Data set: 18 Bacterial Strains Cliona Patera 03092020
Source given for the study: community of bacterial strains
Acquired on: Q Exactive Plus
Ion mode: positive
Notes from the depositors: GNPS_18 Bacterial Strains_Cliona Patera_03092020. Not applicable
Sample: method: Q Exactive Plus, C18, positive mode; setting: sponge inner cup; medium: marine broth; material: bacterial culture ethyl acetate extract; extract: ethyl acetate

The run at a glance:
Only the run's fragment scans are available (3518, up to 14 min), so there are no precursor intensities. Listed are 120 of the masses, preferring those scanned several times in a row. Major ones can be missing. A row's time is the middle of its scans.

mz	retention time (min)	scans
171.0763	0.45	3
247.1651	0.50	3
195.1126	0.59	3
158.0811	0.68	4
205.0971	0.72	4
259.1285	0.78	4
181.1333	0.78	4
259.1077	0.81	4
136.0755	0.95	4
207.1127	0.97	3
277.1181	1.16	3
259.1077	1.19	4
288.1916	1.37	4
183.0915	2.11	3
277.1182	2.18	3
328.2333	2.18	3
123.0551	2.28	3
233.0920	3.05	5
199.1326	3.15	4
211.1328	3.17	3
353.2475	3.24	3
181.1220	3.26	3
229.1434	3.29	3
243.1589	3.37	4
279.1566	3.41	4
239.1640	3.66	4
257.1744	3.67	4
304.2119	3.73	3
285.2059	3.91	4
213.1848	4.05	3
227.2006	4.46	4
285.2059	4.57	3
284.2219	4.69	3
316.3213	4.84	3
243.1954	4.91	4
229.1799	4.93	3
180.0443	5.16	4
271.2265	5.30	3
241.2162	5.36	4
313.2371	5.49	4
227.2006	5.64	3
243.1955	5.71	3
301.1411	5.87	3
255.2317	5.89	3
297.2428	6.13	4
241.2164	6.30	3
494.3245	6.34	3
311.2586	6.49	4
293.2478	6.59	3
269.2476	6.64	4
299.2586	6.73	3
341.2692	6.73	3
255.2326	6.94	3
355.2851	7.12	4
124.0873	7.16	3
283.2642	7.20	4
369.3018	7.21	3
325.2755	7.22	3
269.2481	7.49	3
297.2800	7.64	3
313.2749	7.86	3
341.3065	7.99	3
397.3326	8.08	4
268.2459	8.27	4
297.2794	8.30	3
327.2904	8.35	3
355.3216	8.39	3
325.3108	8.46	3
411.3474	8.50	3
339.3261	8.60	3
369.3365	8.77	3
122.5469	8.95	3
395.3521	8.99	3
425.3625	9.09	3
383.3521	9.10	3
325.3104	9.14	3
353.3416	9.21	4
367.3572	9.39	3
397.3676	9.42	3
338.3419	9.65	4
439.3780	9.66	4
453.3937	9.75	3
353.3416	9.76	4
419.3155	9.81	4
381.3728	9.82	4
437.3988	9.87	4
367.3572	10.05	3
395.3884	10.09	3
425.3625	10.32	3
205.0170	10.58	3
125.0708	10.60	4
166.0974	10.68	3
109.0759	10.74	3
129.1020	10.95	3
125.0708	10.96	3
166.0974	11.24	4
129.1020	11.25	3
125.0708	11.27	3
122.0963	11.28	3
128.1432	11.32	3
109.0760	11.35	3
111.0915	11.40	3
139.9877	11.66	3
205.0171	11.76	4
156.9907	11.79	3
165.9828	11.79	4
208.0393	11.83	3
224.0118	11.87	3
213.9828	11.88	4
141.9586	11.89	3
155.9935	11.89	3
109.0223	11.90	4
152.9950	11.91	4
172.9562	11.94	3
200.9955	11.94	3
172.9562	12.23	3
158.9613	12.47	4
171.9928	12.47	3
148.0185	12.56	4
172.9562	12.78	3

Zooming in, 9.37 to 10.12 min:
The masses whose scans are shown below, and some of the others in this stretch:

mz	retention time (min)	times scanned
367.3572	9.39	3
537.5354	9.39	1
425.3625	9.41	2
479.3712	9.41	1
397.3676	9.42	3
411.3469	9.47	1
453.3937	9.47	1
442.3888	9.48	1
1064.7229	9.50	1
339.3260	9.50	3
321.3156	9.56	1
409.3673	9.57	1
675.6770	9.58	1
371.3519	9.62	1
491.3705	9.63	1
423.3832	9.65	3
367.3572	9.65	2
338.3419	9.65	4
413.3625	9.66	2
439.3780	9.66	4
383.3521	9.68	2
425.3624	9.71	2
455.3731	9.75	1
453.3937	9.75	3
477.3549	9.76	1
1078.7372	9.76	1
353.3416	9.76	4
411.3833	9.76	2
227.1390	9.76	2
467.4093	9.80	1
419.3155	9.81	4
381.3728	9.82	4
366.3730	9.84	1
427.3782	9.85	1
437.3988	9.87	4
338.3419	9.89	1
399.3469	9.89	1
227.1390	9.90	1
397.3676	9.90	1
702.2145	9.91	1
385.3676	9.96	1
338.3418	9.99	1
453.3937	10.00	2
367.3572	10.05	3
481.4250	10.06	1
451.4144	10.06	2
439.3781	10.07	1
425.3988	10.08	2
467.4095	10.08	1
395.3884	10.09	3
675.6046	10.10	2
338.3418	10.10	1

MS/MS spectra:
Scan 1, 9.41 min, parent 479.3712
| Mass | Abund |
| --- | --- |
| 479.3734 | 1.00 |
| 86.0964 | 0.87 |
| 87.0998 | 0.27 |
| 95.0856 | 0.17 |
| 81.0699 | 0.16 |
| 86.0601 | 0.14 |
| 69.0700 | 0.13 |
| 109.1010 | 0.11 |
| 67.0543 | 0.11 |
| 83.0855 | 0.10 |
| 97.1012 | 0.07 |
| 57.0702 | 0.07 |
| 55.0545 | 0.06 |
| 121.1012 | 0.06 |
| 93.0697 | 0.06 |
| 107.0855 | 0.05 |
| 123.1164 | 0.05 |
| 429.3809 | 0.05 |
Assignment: Low-mass fragments fit 123.1164 C9H15+, 121.1012 C9H13+, 109.1010 C8H13+, 107.0855 C8H11+, 97.1012 C7H13+, 95.0856 C7H11+, 93.0697 C7H9+, 86.0964 C5H12N+, 86.0601 C4H8NO+, 83.0855 C6H11+, 81.0699 C6H9+, 69.0700 C5H9+, 67.0543 C5H7+, 57.0702 C4H9+, 55.0545 C4H7+. Often a marker: 86.0964 (leucine or isoleucine immonium); isomers are possible.

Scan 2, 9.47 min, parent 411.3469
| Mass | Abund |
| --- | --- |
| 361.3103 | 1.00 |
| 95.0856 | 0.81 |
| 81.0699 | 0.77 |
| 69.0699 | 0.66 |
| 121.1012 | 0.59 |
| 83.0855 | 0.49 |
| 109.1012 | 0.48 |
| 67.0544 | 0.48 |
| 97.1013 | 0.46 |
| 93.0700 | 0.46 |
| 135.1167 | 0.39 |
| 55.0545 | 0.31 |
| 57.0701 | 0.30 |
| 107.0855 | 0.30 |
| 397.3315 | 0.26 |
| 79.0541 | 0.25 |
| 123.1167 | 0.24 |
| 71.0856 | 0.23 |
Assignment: The ion is C25H47O4+. (p = 0.99).
Fragment ions: 397.3315 C24H45O4+ (loss of CH2); 361.3103 C24H41O2+; 135.1167 C10H15+; 123.1167 C9H15+; 121.1012 C9H13+; 109.1012 C8H13+; 107.0855 C8H11+; 97.1013 C7H13+; 95.0856 C7H11+; 93.0700 C7H9+; 83.0855 C6H11+; 81.0699 C6H9+; 79.0541 C6H7+; 71.0856 C5H11+; 69.0699 C5H9+; 67.0544 C5H7+; 57.0701 C4H9+; 55.0545 C4H7+

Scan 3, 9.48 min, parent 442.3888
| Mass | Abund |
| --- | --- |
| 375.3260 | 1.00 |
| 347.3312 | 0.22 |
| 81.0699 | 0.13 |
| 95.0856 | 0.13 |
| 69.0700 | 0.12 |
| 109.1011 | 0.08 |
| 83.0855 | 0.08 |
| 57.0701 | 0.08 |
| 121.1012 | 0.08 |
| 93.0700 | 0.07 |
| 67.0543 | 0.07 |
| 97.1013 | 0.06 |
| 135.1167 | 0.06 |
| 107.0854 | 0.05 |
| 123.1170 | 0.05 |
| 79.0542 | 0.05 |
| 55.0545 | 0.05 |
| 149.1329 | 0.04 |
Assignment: The ion is C26H52NO4+. (p = 0.99).
Fragment ions: 375.3260 C25H43O2+; 347.3312 C24H43O+; 135.1167 C10H15+; 123.1170 C9H15+; 121.1012 C9H13+; 109.1011 C8H13+; 107.0854 C8H11+; 97.1013 C7H13+; 95.0856 C7H11+; 93.0700 C7H9+; 83.0855 C6H11+; 81.0699 C6H9+; 79.0542 C6H7+; 69.0700 C5H9+; 67.0543 C5H7+; 57.0701 C4H9+; 55.0545 C4H7+

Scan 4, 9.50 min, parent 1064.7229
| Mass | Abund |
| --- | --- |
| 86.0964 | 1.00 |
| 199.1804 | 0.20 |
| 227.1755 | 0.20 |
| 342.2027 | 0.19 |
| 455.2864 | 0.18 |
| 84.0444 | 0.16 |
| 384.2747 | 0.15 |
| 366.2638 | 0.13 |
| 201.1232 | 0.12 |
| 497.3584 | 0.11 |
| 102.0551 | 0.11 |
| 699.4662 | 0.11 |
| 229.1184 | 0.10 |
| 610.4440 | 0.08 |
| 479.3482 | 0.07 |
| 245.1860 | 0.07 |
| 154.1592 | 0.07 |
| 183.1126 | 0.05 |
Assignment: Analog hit: Surfactin D | CC(C)CCCCCCCCCCC1CC(=O)NC(CCC(=O)O)C(=O)NC(CC(C)C)C(=O)NC(CC(C)C)C(=O)NC(C(C)C)C(=O)NC(CC(=O)O)C(=O)NC(CC(C)C)C(=O)NC(CC(C)C)C(=O)O1 | [M+H]+ | delta +14.0157 | +CH2. That gives C55H97N7O13 ([M+H]+). Suggests one more CH2 (methylated form or homolog). Treat the relationship as a lead only.
Fragment ions: 245.1860 C12H25N2O3+; 229.1184 C10H17N2O4+; 227.1755 C12H23N2O2+; 201.1232 C9H17N2O3+; 199.1804 C11H23N2O+; 183.1126 C9H15N2O2+; 154.1592 C10H20N+; 102.0551 C4H8NO2+; 86.0964 C5H12N+; 84.0444 C4H6NO+

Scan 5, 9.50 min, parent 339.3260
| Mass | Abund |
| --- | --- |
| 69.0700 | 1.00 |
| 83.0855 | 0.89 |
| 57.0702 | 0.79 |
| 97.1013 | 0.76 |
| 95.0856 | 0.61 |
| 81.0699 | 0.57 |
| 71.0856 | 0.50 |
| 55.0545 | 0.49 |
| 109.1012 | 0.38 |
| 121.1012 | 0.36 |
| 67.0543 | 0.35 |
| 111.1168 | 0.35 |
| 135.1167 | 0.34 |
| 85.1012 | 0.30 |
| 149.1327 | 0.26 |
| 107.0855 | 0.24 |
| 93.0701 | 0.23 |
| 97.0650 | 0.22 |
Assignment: Tentative composition C22H43O2+. (p = 0.80).
Fragment ions: 149.1327 C11H17+; 135.1167 C10H15+; 121.1012 C9H13+; 111.1168 C8H15+; 109.1012 C8H13+; 107.0855 C8H11+; 97.1013 C7H13+; 97.0650 C6H9O+; 95.0856 C7H11+; 93.0701 C7H9+; 85.1012 C6H13+; 83.0855 C6H11+; 81.0699 C6H9+; 71.0856 C5H11+; 69.0700 C5H9+; 67.0543 C5H7+; 57.0702 C4H9+; 55.0545 C4H7+

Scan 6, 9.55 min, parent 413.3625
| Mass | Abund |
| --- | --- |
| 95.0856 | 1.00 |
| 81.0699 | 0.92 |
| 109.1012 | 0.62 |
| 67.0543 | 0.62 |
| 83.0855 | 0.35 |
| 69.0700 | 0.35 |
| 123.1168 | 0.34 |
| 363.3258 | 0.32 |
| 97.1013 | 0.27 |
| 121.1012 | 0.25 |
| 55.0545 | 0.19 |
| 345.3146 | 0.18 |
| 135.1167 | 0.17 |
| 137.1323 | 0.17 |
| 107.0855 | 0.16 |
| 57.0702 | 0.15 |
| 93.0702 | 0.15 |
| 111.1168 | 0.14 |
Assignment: Ion C25H49O4+, likely [M+H]+ of C25H48O4; structure open. (p = 0.96).
Ranked candidates for C25H48O4 [M+H]+: 0.44 Pentacosanedioic acid, O=C(O)CCCCCCCCCCCCCCCCCCCCCCCC(=O)O; 0.03 2,2,4-tri(propan-2-yl)hexadecanedioic acid, CC(C)C(CCCCCCCCCCCC(=O)O)CC(C(=O)O)(C(C)C)C(C)C; 0.53 none of these
Fragment ions: 363.3258 C24H43O2+; 345.3146 C24H41O+; 137.1323 C10H17+; 135.1167 C10H15+; 123.1168 C9H15+; 121.1012 C9H13+; 111.1168 C8H15+; 109.1012 C8H13+; 107.0855 C8H11+; 97.1013 C7H13+; 95.0856 C7H11+; 93.0702 C7H9+; 83.0855 C6H11+; 81.0699 C6H9+; 69.0700 C5H9+; 67.0543 C5H7+; 57.0702 C4H9+; 55.0545 C4H7+

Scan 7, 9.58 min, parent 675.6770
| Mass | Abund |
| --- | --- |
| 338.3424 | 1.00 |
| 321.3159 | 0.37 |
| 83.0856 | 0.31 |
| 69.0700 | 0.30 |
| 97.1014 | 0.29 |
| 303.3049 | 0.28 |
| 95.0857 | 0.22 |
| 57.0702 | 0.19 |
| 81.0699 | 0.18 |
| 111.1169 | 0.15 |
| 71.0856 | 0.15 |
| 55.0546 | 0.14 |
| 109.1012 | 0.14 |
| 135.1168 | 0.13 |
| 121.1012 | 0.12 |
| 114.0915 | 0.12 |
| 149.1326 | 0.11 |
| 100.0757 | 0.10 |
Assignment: Tentative composition C44H87N2O2+. (p = 0.84).
Fragment ions: 338.3424 C22H44NO+; 321.3159 C22H41O+; 303.3049 C22H39+; 149.1326 C11H17+; 135.1168 C10H15+; 121.1012 C9H13+; 114.0915 C6H12NO+; 111.1169 C8H15+; 109.1012 C8H13+; 100.0757 C5H10NO+; 97.1014 C7H13+; 95.0857 C7H11+; 83.0856 C6H11+; 81.0699 C6H9+; 71.0856 C5H11+; 69.0700 C5H9+; 57.0702 C4H9+; 55.0546 C4H7+

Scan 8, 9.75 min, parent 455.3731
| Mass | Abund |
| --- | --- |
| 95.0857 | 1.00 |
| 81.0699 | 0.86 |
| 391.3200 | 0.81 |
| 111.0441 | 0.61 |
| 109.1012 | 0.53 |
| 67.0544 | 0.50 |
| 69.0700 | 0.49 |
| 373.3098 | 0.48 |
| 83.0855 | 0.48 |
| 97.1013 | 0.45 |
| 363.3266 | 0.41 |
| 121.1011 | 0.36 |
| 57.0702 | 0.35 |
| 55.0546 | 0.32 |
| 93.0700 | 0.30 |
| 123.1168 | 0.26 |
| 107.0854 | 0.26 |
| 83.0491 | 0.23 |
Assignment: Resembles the [M+H]+ spectrum of MG 24:1 (m/z 441.3938); the precursor differs by +O -H2. So [M+H]+ of C27H50O5. The scaffold is a hypothesis.
Fragment ions: 123.1168 C9H15+; 121.1011 C9H13+; 111.0441 C6H7O2+; 109.1012 C8H13+; 107.0854 C8H11+; 97.1013 C7H13+; 95.0857 C7H11+; 93.0700 C7H9+; 83.0855 C6H11+; 83.0491 C5H7O+; 81.0699 C6H9+; 69.0700 C5H9+; 67.0544 C5H7+; 57.0702 C4H9+; 55.0546 C4H7+

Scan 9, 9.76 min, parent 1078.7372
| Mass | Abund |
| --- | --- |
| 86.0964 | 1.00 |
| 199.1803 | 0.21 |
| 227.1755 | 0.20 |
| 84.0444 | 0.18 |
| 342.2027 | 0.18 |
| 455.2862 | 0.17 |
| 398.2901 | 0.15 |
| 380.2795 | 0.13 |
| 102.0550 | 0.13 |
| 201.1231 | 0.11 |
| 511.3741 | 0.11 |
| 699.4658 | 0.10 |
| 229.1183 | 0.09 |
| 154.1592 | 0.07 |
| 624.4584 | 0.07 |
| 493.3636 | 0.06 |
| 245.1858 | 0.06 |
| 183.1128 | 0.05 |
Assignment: Tentatively pumilacidin C, CCC(C)C1NC(=O)C(CC(C)C)NC(=O)C(CC(=O)O)NC(=O)C(CC(C)C)NC(=O)C(CC(C)C)NC(=O)C(CC(C)C)NC(=O)C(CCC(=O)O)NC(=O)CC(CCCCCCCCCCCC(C)C)OC1=O or a related isomer (C56H99N7O13, [M+H]+). (p = 0.51). Likely class: Peptidomimetics.
Ranked candidates for C56H99N7O13 [M+H]+: 0.28 pumilacidin C, CCC(C)C1NC(=O)C(CC(C)C)NC(=O)C(CC(=O)O)NC(=O)C(CC(C)C)NC(=O)C(CC(C)C)NC(=O)C(CC(C)C)NC(=O)C(CCC(=O)O)NC(=O)CC(CCCCCCCCCCCC(C)C)OC1=O; 0.72 none of these
Fragment ions: 245.1858 C12H25N2O3+; 229.1183 C10H17N2O4+; 227.1755 C12H23N2O2+; 201.1231 C9H17N2O3+; 199.1803 C11H23N2O+; 183.1128 C9H15N2O2+; 154.1592 C10H20N+; 102.0550 C4H8NO2+; 86.0964 C5H12N+; 84.0444 C4H6NO+

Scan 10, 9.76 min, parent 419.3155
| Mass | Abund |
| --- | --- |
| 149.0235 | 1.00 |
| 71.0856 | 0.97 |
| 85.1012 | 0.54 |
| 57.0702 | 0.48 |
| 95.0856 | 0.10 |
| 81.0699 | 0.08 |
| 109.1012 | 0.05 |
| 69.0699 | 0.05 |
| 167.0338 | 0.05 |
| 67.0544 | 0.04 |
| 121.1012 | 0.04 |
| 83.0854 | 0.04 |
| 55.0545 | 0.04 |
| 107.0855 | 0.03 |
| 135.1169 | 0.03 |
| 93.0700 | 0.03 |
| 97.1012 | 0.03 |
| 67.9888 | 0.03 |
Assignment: Level 4: C26H42O4 | [M+H]+.
Fragment ions: 167.0338 C8H7O4+; 149.0235 C8H5O3+; 121.1012 C9H13+; 109.1012 C8H13+; 95.0856 C7H11+; 85.1012 C6H13+; 81.0699 C6H9+; 71.0856 C5H11+; 69.0699 C5H9+; 67.0544 C5H7+; 57.0702 C4H9+

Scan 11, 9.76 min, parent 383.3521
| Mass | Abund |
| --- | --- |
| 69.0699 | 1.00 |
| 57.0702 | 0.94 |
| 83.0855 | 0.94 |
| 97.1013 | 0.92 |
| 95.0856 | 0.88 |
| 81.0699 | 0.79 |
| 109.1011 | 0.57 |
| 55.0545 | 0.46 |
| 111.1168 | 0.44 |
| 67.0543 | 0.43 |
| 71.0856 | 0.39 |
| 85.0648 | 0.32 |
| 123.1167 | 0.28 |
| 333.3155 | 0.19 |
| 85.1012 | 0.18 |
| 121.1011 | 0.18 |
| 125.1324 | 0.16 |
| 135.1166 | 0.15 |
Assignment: The ion is C24H47O3+. (p = 1.00). Likely class: Fatty Acyls.
Fragment ions: 333.3155 C23H41O+; 135.1166 C10H15+; 125.1324 C9H17+; 123.1167 C9H15+; 121.1011 C9H13+; 111.1168 C8H15+; 109.1011 C8H13+; 97.1013 C7H13+; 95.0856 C7H11+; 85.1012 C6H13+; 85.0648 C5H9O+; 83.0855 C6H11+; 81.0699 C6H9+; 71.0856 C5H11+; 69.0699 C5H9+; 67.0543 C5H7+; 57.0702 C4H9+; 55.0545 C4H7+

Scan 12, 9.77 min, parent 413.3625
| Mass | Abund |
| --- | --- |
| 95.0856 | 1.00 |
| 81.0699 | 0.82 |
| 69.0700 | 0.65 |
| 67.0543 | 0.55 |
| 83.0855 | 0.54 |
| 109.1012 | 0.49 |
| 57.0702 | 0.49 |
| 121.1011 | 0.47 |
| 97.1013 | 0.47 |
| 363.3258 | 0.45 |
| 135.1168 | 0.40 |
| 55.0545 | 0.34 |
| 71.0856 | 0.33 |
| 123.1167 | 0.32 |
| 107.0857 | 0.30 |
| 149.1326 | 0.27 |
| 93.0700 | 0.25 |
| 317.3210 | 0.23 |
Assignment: Ion C25H49O4+, likely [M+H]+ of C25H48O4; structure open. (p = 0.96).
Ranked candidates for C25H48O4 [M+H]+: 0.44 Pentacosanedioic acid, O=C(O)CCCCCCCCCCCCCCCCCCCCCCCC(=O)O; 0.03 2,2,4-tri(propan-2-yl)hexadecanedioic acid, CC(C)C(CCCCCCCCCCCC(=O)O)CC(C(=O)O)(C(C)C)C(C)C; 0.53 none of these
Fragment ions: 363.3258 C24H43O2+; 317.3210 C23H41+; 149.1326 C11H17+; 135.1168 C10H15+; 123.1167 C9H15+; 121.1011 C9H13+; 109.1012 C8H13+; 107.0857 C8H11+; 97.1013 C7H13+; 95.0856 C7H11+; 93.0700 C7H9+; 83.0855 C6H11+; 81.0699 C6H9+; 71.0856 C5H11+; 69.0700 C5H9+; 67.0543 C5H7+; 57.0702 C4H9+; 55.0545 C4H7+

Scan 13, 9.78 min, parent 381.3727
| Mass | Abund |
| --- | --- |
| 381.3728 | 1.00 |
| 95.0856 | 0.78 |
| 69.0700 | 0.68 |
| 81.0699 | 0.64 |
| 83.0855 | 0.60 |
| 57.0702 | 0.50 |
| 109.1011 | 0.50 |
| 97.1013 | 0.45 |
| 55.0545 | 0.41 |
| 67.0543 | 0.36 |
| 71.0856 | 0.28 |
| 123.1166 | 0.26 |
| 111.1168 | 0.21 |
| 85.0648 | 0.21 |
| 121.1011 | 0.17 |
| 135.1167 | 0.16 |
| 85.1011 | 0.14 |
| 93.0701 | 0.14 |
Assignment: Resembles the [M+H]+ spectrum of FA 22:1 (m/z 339.3258); the precursor differs by +C3H6. Formula C25H48O2, [M+H]+. Probably C3H6 more (longer chain); the site is not known.
Fragment ions: 381.3728 C25H49O2+ precursor; 135.1167 C10H15+; 123.1166 C9H15+; 121.1011 C9H13+; 111.1168 C8H15+; 109.1011 C8H13+; 97.1013 C7H13+; 95.0856 C7H11+; 93.0701 C7H9+; 85.1011 C6H13+; 85.0648 C5H9O+; 83.0855 C6H11+; 81.0699 C6H9+; 71.0856 C5H11+; 69.0700 C5H9+; 67.0543 C5H7+; 57.0702 C4H9+; 55.0545 C4H7+

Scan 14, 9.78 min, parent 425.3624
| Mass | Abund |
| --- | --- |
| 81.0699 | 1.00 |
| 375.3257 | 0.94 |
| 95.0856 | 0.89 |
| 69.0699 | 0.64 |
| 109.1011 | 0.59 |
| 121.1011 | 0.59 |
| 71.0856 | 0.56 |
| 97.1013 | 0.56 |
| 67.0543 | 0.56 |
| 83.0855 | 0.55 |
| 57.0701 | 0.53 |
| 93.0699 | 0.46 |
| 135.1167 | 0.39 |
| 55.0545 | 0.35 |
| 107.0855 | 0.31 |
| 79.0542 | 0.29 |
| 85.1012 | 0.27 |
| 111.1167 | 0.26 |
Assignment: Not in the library, but it fragments like MG 24:1 offset by -16.0313 = -CH4. Formula C26H48O4, [M+H]+. The formula is firmer than the structure.
Fragment ions: 135.1167 C10H15+; 121.1011 C9H13+; 111.1167 C8H15+; 109.1011 C8H13+; 107.0855 C8H11+; 97.1013 C7H13+; 95.0856 C7H11+; 93.0699 C7H9+; 85.1012 C6H13+; 83.0855 C6H11+; 81.0699 C6H9+; 79.0542 C6H7+; 71.0856 C5H11+; 69.0699 C5H9+; 67.0543 C5H7+; 57.0701 C4H9+; 55.0545 C4H7+

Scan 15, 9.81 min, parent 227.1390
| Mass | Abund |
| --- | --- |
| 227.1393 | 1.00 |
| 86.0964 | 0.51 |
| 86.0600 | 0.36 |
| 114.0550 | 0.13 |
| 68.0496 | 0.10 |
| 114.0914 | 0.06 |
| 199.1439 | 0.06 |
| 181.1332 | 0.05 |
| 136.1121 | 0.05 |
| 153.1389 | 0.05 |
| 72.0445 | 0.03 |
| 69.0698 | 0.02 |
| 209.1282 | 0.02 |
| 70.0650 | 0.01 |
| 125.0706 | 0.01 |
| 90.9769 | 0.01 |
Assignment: Neutral formula C11H18N2O3 ([M+H]+); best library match cyclo(L-Leu-L-4-Hyp), SMILES N12CC(O)CC1C(=O)NC(CC(C)C)C2=O. A positional isomer or stereoisomer could give the same spectrum.
Fragment ions: 227.1393 C11H19N2O3+ precursor; 199.1439 C10H19N2O2+ (loss of CO); 181.1332 C10H17N2O+ (loss of CH2O2); 153.1389 C9H17N2+ (loss of C2H2O3); 136.1121 C9H14N+ (loss of C2H5NO3); 114.0914 C6H12NO+; 114.0550 C5H8NO2+; 86.0964 C5H12N+; 86.0600 C4H8NO+; 68.0496 C4H6N+

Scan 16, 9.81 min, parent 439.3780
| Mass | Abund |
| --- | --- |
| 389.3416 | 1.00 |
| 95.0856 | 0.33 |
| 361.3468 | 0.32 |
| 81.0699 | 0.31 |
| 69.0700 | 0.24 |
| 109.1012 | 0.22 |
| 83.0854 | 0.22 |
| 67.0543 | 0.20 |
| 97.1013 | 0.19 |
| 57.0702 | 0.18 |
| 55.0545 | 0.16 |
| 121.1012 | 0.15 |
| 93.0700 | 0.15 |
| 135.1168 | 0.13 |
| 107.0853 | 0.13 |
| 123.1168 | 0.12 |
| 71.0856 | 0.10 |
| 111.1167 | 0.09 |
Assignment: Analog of MG 24:1; mass difference -2.0157, -H2. Formula C27H50O4, [M+H]+. The formula is firmer than the structure.
Fragment ions: 135.1168 C10H15+; 123.1168 C9H15+; 121.1012 C9H13+; 111.1167 C8H15+; 109.1012 C8H13+; 107.0853 C8H11+; 97.1013 C7H13+; 95.0856 C7H11+; 93.0700 C7H9+; 83.0854 C6H11+; 81.0699 C6H9+; 71.0856 C5H11+; 69.0700 C5H9+; 67.0543 C5H7+; 57.0702 C4H9+; 55.0545 C4H7+

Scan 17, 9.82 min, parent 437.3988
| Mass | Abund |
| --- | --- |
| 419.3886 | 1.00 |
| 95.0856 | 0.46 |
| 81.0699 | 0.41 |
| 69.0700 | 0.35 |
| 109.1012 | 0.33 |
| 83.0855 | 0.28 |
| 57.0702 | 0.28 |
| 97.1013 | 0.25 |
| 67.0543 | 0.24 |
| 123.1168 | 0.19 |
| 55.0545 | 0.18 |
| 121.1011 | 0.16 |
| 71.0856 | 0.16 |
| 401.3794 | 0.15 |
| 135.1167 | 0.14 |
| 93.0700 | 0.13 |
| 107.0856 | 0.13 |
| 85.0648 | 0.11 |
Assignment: The ion is C28H53O3+. (p = 0.97). Likely class: Fatty Acyls.
Fragment ions: 419.3886 C28H51O2+ (loss of H2O); 401.3794 C28H49O+ (loss of 2 H2O); 135.1167 C10H15+; 123.1168 C9H15+; 121.1011 C9H13+; 109.1012 C8H13+; 107.0856 C8H11+; 97.1013 C7H13+; 95.0856 C7H11+; 93.0700 C7H9+; 85.0648 C5H9O+; 83.0855 C6H11+; 81.0699 C6H9+; 71.0856 C5H11+; 69.0700 C5H9+; 67.0543 C5H7+; 57.0702 C4H9+; 55.0545 C4H7+

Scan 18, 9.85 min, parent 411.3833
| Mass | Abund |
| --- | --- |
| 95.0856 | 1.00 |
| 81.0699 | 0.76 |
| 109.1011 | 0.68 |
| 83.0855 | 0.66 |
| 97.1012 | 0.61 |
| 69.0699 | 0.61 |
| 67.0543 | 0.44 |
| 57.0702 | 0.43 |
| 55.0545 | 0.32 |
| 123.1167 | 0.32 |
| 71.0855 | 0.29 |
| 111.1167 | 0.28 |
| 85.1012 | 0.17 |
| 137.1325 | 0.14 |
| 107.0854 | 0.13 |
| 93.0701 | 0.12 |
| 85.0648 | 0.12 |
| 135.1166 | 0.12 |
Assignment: The ion is C26H51O3+. (p = 0.99).
Fragment ions: 137.1325 C10H17+; 135.1166 C10H15+; 123.1167 C9H15+; 111.1167 C8H15+; 109.1011 C8H13+; 107.0854 C8H11+; 97.1012 C7H13+; 95.0856 C7H11+; 93.0701 C7H9+; 85.1012 C6H13+; 85.0648 C5H9O+; 83.0855 C6H11+; 81.0699 C6H9+; 71.0855 C5H11+; 69.0699 C5H9+; 67.0543 C5H7+; 57.0702 C4H9+; 55.0545 C4H7+

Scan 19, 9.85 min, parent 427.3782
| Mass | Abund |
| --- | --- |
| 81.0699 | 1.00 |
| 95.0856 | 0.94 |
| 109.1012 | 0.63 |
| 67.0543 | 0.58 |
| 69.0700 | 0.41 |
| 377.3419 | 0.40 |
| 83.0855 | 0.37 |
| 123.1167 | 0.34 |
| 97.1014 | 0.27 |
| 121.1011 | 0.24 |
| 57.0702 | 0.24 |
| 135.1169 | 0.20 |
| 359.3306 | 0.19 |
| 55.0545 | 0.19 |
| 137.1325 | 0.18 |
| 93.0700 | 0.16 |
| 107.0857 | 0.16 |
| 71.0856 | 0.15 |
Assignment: Ion C26H51O4+, likely [M+H]+ of C26H50O4; structure open. (p = 0.94).
Ranked candidates for C26H50O4 [M+H]+: 0.46 Hexacosanedioate, O=C(O)CCCCCCCCCCCCCCCCCCCCCCCCC(=O)O; 0.54 none of these
Fragment ions: 377.3419 C25H45O2+; 359.3306 C25H43O+; 137.1325 C10H17+; 135.1169 C10H15+; 123.1167 C9H15+; 121.1011 C9H13+; 109.1012 C8H13+; 107.0857 C8H11+; 97.1014 C7H13+; 95.0856 C7H11+; 93.0700 C7H9+; 83.0855 C6H11+; 81.0699 C6H9+; 71.0856 C5H11+; 69.0700 C5H9+; 67.0543 C5H7+; 57.0702 C4H9+; 55.0545 C4H7+

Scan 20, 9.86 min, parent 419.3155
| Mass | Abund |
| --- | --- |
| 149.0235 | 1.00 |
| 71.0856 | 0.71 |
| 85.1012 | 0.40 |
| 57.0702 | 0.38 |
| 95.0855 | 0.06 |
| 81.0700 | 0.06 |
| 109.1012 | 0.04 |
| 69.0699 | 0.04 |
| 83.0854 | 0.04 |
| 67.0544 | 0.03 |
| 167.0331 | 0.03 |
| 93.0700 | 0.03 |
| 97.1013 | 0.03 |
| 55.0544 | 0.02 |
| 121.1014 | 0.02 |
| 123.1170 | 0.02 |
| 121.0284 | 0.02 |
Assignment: Formula only (level 4): C26H42O4, [M+H]+.
Fragment ions: 149.0235 C8H5O3+; 109.1012 C8H13+; 95.0855 C7H11+; 85.1012 C6H13+; 81.0700 C6H9+; 71.0856 C5H11+; 57.0702 C4H9+

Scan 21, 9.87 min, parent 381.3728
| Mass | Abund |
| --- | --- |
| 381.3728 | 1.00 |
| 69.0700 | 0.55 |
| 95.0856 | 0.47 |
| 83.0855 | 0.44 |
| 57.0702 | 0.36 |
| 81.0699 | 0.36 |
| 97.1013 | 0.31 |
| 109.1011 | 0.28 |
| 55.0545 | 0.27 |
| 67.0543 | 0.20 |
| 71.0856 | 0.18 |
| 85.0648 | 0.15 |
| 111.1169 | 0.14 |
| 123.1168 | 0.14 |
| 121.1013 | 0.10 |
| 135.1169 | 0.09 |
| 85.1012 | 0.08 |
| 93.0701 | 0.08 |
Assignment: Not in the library, but it fragments like FA 22:1 offset by +42.0470 = +C3H6. So [M+H]+ of C25H48O2. Likely change: C3H6 more (longer chain).
Fragment ions: 381.3728 C25H49O2+ precursor; 135.1169 C10H15+; 123.1168 C9H15+; 121.1013 C9H13+; 111.1169 C8H15+; 109.1011 C8H13+; 97.1013 C7H13+; 95.0856 C7H11+; 93.0701 C7H9+; 85.1012 C6H13+; 85.0648 C5H9O+; 83.0855 C6H11+; 81.0699 C6H9+; 71.0856 C5H11+; 69.0700 C5H9+; 67.0543 C5H7+; 57.0702 C4H9+; 55.0545 C4H7+

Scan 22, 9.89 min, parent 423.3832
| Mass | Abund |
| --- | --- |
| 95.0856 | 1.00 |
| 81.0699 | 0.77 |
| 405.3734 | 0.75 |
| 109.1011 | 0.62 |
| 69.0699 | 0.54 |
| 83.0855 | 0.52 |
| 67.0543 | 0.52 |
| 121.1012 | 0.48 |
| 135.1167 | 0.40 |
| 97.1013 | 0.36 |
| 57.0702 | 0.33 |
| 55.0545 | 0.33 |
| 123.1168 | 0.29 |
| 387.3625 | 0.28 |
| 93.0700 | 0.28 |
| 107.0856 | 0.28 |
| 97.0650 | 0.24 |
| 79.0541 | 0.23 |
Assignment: The ion is C27H51O3+. (p = 0.98).
Fragment ions: 405.3734 C27H49O2+ (loss of H2O); 387.3625 C27H47O+ (loss of 2 H2O); 135.1167 C10H15+; 123.1168 C9H15+; 121.1012 C9H13+; 109.1011 C8H13+; 107.0856 C8H11+; 97.1013 C7H13+; 97.0650 C6H9O+; 95.0856 C7H11+; 93.0700 C7H9+; 83.0855 C6H11+; 81.0699 C6H9+; 79.0541 C6H7+; 69.0699 C5H9+; 67.0543 C5H7+; 57.0702 C4H9+; 55.0545 C4H7+

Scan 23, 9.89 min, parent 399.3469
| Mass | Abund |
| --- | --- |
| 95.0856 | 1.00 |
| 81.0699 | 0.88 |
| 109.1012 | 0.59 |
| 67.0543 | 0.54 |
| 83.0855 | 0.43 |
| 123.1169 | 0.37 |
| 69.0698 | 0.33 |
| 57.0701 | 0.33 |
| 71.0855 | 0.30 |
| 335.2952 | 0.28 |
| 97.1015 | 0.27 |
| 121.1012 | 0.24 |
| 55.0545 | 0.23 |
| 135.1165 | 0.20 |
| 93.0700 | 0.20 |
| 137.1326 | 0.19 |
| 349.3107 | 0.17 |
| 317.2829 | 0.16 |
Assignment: Ion C24H47O4+, likely [M+H]+ of C24H46O4; structure open. (p = 0.85).
Ranked candidates for C24H46O4 [M+H]+: 0.07 Dilauroyl peroxide, CCCCCCCCCCCC(=O)OOC(=O)CCCCCCCCCCC; 0.04 CCCCCCCCCCCCCCCCC(C)(O)CC1(C)OC(=O)CC1O; 0.89 none of these
Fragment ions: 349.3107 C23H41O2+; 335.2952 C22H39O2+; 317.2829 C22H37O+; 137.1326 C10H17+; 135.1165 C10H15+; 123.1169 C9H15+; 121.1012 C9H13+; 109.1012 C8H13+; 97.1015 C7H13+; 95.0856 C7H11+; 93.0700 C7H9+; 83.0855 C6H11+; 81.0699 C6H9+; 71.0855 C5H11+; 69.0698 C5H9+; 67.0543 C5H7+; 57.0701 C4H9+; 55.0545 C4H7+

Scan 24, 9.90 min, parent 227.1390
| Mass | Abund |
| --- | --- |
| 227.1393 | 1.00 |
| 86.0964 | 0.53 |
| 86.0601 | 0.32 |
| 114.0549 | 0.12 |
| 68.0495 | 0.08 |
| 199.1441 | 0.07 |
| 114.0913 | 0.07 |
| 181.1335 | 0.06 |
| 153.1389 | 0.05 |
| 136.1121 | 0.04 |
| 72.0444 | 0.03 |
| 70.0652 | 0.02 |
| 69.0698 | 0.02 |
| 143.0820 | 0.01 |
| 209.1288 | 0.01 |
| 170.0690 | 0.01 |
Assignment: Putatively cyclo(L-Leu-L-4-Hyp) (C11H18N2O3, [M+H]+): CC(C)CC1NC(=O)C2CC(O)CN2C1=O Regioisomers cannot be ruled out by MS2.
Fragment ions: 227.1393 C11H19N2O3+ precursor; 199.1441 C10H19N2O2+ (loss of CO); 181.1335 C10H17N2O+ (loss of CH2O2); 153.1389 C9H17N2+ (loss of C2H2O3); 143.0820 C6H11N2O2+ (loss of C5H8O); 136.1121 C9H14N+ (loss of C2H5NO3); 114.0913 C6H12NO+; 114.0549 C5H8NO2+; 86.0964 C5H12N+; 86.0601 C4H8NO+; 68.0495 C4H6N+

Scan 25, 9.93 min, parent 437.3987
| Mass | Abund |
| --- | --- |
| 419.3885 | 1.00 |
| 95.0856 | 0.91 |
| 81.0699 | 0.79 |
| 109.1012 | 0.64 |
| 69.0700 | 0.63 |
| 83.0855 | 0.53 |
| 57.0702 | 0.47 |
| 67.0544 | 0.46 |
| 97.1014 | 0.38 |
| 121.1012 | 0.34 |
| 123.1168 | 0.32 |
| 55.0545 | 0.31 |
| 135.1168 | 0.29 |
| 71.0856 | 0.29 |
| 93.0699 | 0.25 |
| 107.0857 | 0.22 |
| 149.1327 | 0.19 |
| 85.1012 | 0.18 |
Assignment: The ion is C28H53O3+. (p = 0.97).
Fragment ions: 419.3885 C28H51O2+ (loss of H2O); 149.1327 C11H17+; 135.1168 C10H15+; 123.1168 C9H15+; 121.1012 C9H13+; 109.1012 C8H13+; 107.0857 C8H11+; 97.1014 C7H13+; 95.0856 C7H11+; 93.0699 C7H9+; 85.1012 C6H13+; 83.0855 C6H11+; 81.0699 C6H9+; 71.0856 C5H11+; 69.0700 C5H9+; 67.0544 C5H7+; 57.0702 C4H9+; 55.0545 C4H7+

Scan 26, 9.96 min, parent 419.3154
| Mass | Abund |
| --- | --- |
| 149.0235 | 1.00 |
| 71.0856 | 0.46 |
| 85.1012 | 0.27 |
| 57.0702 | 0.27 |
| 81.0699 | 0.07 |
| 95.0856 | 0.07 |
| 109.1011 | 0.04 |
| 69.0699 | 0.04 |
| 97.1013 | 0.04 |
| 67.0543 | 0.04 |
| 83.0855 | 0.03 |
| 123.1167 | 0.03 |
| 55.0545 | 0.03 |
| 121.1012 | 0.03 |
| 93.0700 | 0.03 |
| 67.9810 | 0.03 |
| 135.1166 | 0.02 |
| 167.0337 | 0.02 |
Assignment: Precursor ion composition C26H43O4+; no structure assigned.
Fragment ions: 149.0235 C8H5O3+; 109.1011 C8H13+; 95.0856 C7H11+; 85.1012 C6H13+; 81.0699 C6H9+; 71.0856 C5H11+; 57.0702 C4H9+

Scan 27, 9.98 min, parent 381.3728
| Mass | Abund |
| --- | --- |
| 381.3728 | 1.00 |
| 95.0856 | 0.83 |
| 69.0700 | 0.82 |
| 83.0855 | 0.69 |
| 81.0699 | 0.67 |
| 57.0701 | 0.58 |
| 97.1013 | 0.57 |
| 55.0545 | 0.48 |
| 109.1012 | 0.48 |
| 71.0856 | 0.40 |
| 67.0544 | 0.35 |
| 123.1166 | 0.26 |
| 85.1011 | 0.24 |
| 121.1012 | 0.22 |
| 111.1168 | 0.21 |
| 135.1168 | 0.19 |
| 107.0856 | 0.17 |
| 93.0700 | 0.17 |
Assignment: Level 3: related to FA 22:1, with +C3H6 (+42.0470 Da). Ion C25H49O2+, neutral C25H48O2. Probably C3H6 more (longer chain); the site is not known.
Fragment ions: 381.3728 C25H49O2+ precursor; 135.1168 C10H15+; 123.1166 C9H15+; 121.1012 C9H13+; 111.1168 C8H15+; 109.1012 C8H13+; 107.0856 C8H11+; 97.1013 C7H13+; 95.0856 C7H11+; 93.0700 C7H9+; 85.1011 C6H13+; 83.0855 C6H11+; 81.0699 C6H9+; 71.0856 C5H11+; 69.0700 C5H9+; 67.0544 C5H7+; 57.0701 C4H9+; 55.0545 C4H7+

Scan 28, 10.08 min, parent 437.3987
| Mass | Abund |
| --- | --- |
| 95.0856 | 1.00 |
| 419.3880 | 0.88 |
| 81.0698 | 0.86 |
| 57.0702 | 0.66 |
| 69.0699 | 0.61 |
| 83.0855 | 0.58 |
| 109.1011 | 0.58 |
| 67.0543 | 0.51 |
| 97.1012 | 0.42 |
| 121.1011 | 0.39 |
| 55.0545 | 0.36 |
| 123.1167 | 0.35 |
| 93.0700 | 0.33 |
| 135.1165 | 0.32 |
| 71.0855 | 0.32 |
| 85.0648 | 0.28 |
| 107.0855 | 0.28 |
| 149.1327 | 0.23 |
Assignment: The ion is best explained as C28H53O3+.
Fragment ions: 419.3880 C28H51O2+ (loss of H2O); 149.1327 C11H17+; 135.1165 C10H15+; 123.1167 C9H15+; 121.1011 C9H13+; 109.1011 C8H13+; 107.0855 C8H11+; 97.1012 C7H13+; 95.0856 C7H11+; 93.0700 C7H9+; 85.0648 C5H9O+; 83.0855 C6H11+; 81.0698 C6H9+; 71.0855 C5H11+; 69.0699 C5H9+; 67.0543 C5H7+; 57.0702 C4H9+; 55.0545 C4H7+

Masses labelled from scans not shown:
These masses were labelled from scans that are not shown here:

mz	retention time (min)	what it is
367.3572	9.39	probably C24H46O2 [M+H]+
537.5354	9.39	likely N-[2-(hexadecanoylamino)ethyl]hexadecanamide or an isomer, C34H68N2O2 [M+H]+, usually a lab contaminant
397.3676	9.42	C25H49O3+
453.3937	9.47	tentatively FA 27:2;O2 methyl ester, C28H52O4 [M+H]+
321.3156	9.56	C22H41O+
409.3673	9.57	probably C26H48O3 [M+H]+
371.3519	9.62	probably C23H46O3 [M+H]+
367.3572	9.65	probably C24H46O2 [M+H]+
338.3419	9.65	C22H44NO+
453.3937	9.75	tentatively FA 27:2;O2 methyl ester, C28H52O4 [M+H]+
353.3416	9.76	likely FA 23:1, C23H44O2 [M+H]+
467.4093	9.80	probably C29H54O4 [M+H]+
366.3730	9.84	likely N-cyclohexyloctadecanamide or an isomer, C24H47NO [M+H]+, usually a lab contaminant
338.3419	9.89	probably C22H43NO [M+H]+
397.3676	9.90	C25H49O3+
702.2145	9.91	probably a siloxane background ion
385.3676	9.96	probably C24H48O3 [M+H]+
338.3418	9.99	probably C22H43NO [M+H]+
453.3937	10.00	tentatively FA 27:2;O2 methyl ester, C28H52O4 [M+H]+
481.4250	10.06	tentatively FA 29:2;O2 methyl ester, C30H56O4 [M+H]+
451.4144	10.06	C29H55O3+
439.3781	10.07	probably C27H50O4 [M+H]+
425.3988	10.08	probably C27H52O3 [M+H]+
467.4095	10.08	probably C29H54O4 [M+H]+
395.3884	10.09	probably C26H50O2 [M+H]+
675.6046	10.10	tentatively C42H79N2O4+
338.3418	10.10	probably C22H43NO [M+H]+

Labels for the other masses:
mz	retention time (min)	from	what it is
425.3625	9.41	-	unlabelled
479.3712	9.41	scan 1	unlabelled
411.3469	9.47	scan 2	C25H47O4+
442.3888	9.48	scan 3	C26H52NO4+
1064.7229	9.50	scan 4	probably C55H97N7O13 [M+H]+
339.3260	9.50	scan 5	tentatively C22H43O2+
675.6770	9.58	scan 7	tentatively C44H87N2O2+
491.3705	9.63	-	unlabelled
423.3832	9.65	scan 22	C27H51O3+
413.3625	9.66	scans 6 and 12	probably C25H48O4 [M+H]+
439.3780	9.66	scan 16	probably C27H50O4 [M+H]+
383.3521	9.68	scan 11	C24H47O3+
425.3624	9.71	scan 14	probably C26H48O4 [M+H]+
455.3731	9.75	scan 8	probably C27H50O5 [M+H]+
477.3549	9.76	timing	probably [M+Na]+ of the molecule that gives 455.3731 (C27H50O5)
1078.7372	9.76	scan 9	tentatively pumilacidin C or an isomer, C56H99N7O13 [M+H]+
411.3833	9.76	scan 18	C26H51O3+
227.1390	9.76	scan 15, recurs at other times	putatively cyclo(L-Leu-L-4-Hyp) or an isomer, C11H18N2O3 [M+H]+ (perhaps background, or a peak's tail)
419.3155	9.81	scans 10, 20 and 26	probably C26H42O4 [M+H]+
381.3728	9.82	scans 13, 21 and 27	probably C25H48O2 [M+H]+
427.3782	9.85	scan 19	probably C26H50O4 [M+H]+
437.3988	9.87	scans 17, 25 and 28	C28H53O3+
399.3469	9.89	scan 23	probably C24H46O4 [M+H]+
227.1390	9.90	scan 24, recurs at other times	putatively cyclo(L-Leu-L-4-Hyp) or an isomer, C11H18N2O3 [M+H]+ (perhaps background, or a peak's tail)
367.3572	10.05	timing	probably [M+H-H2O]+ of the molecule that gives 385.3676 (C24H48O3)

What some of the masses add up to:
- At 9.75 min, 2 masses probably come from one molecule, C27H50O5: 455.3731 [M+H]+ and 477.3549 [M+Na]+.
- At 9.96 min, 2 masses probably come from one molecule, C24H48O3: 385.3676 [M+H]+ and 367.3572 [M+H-H2O]+.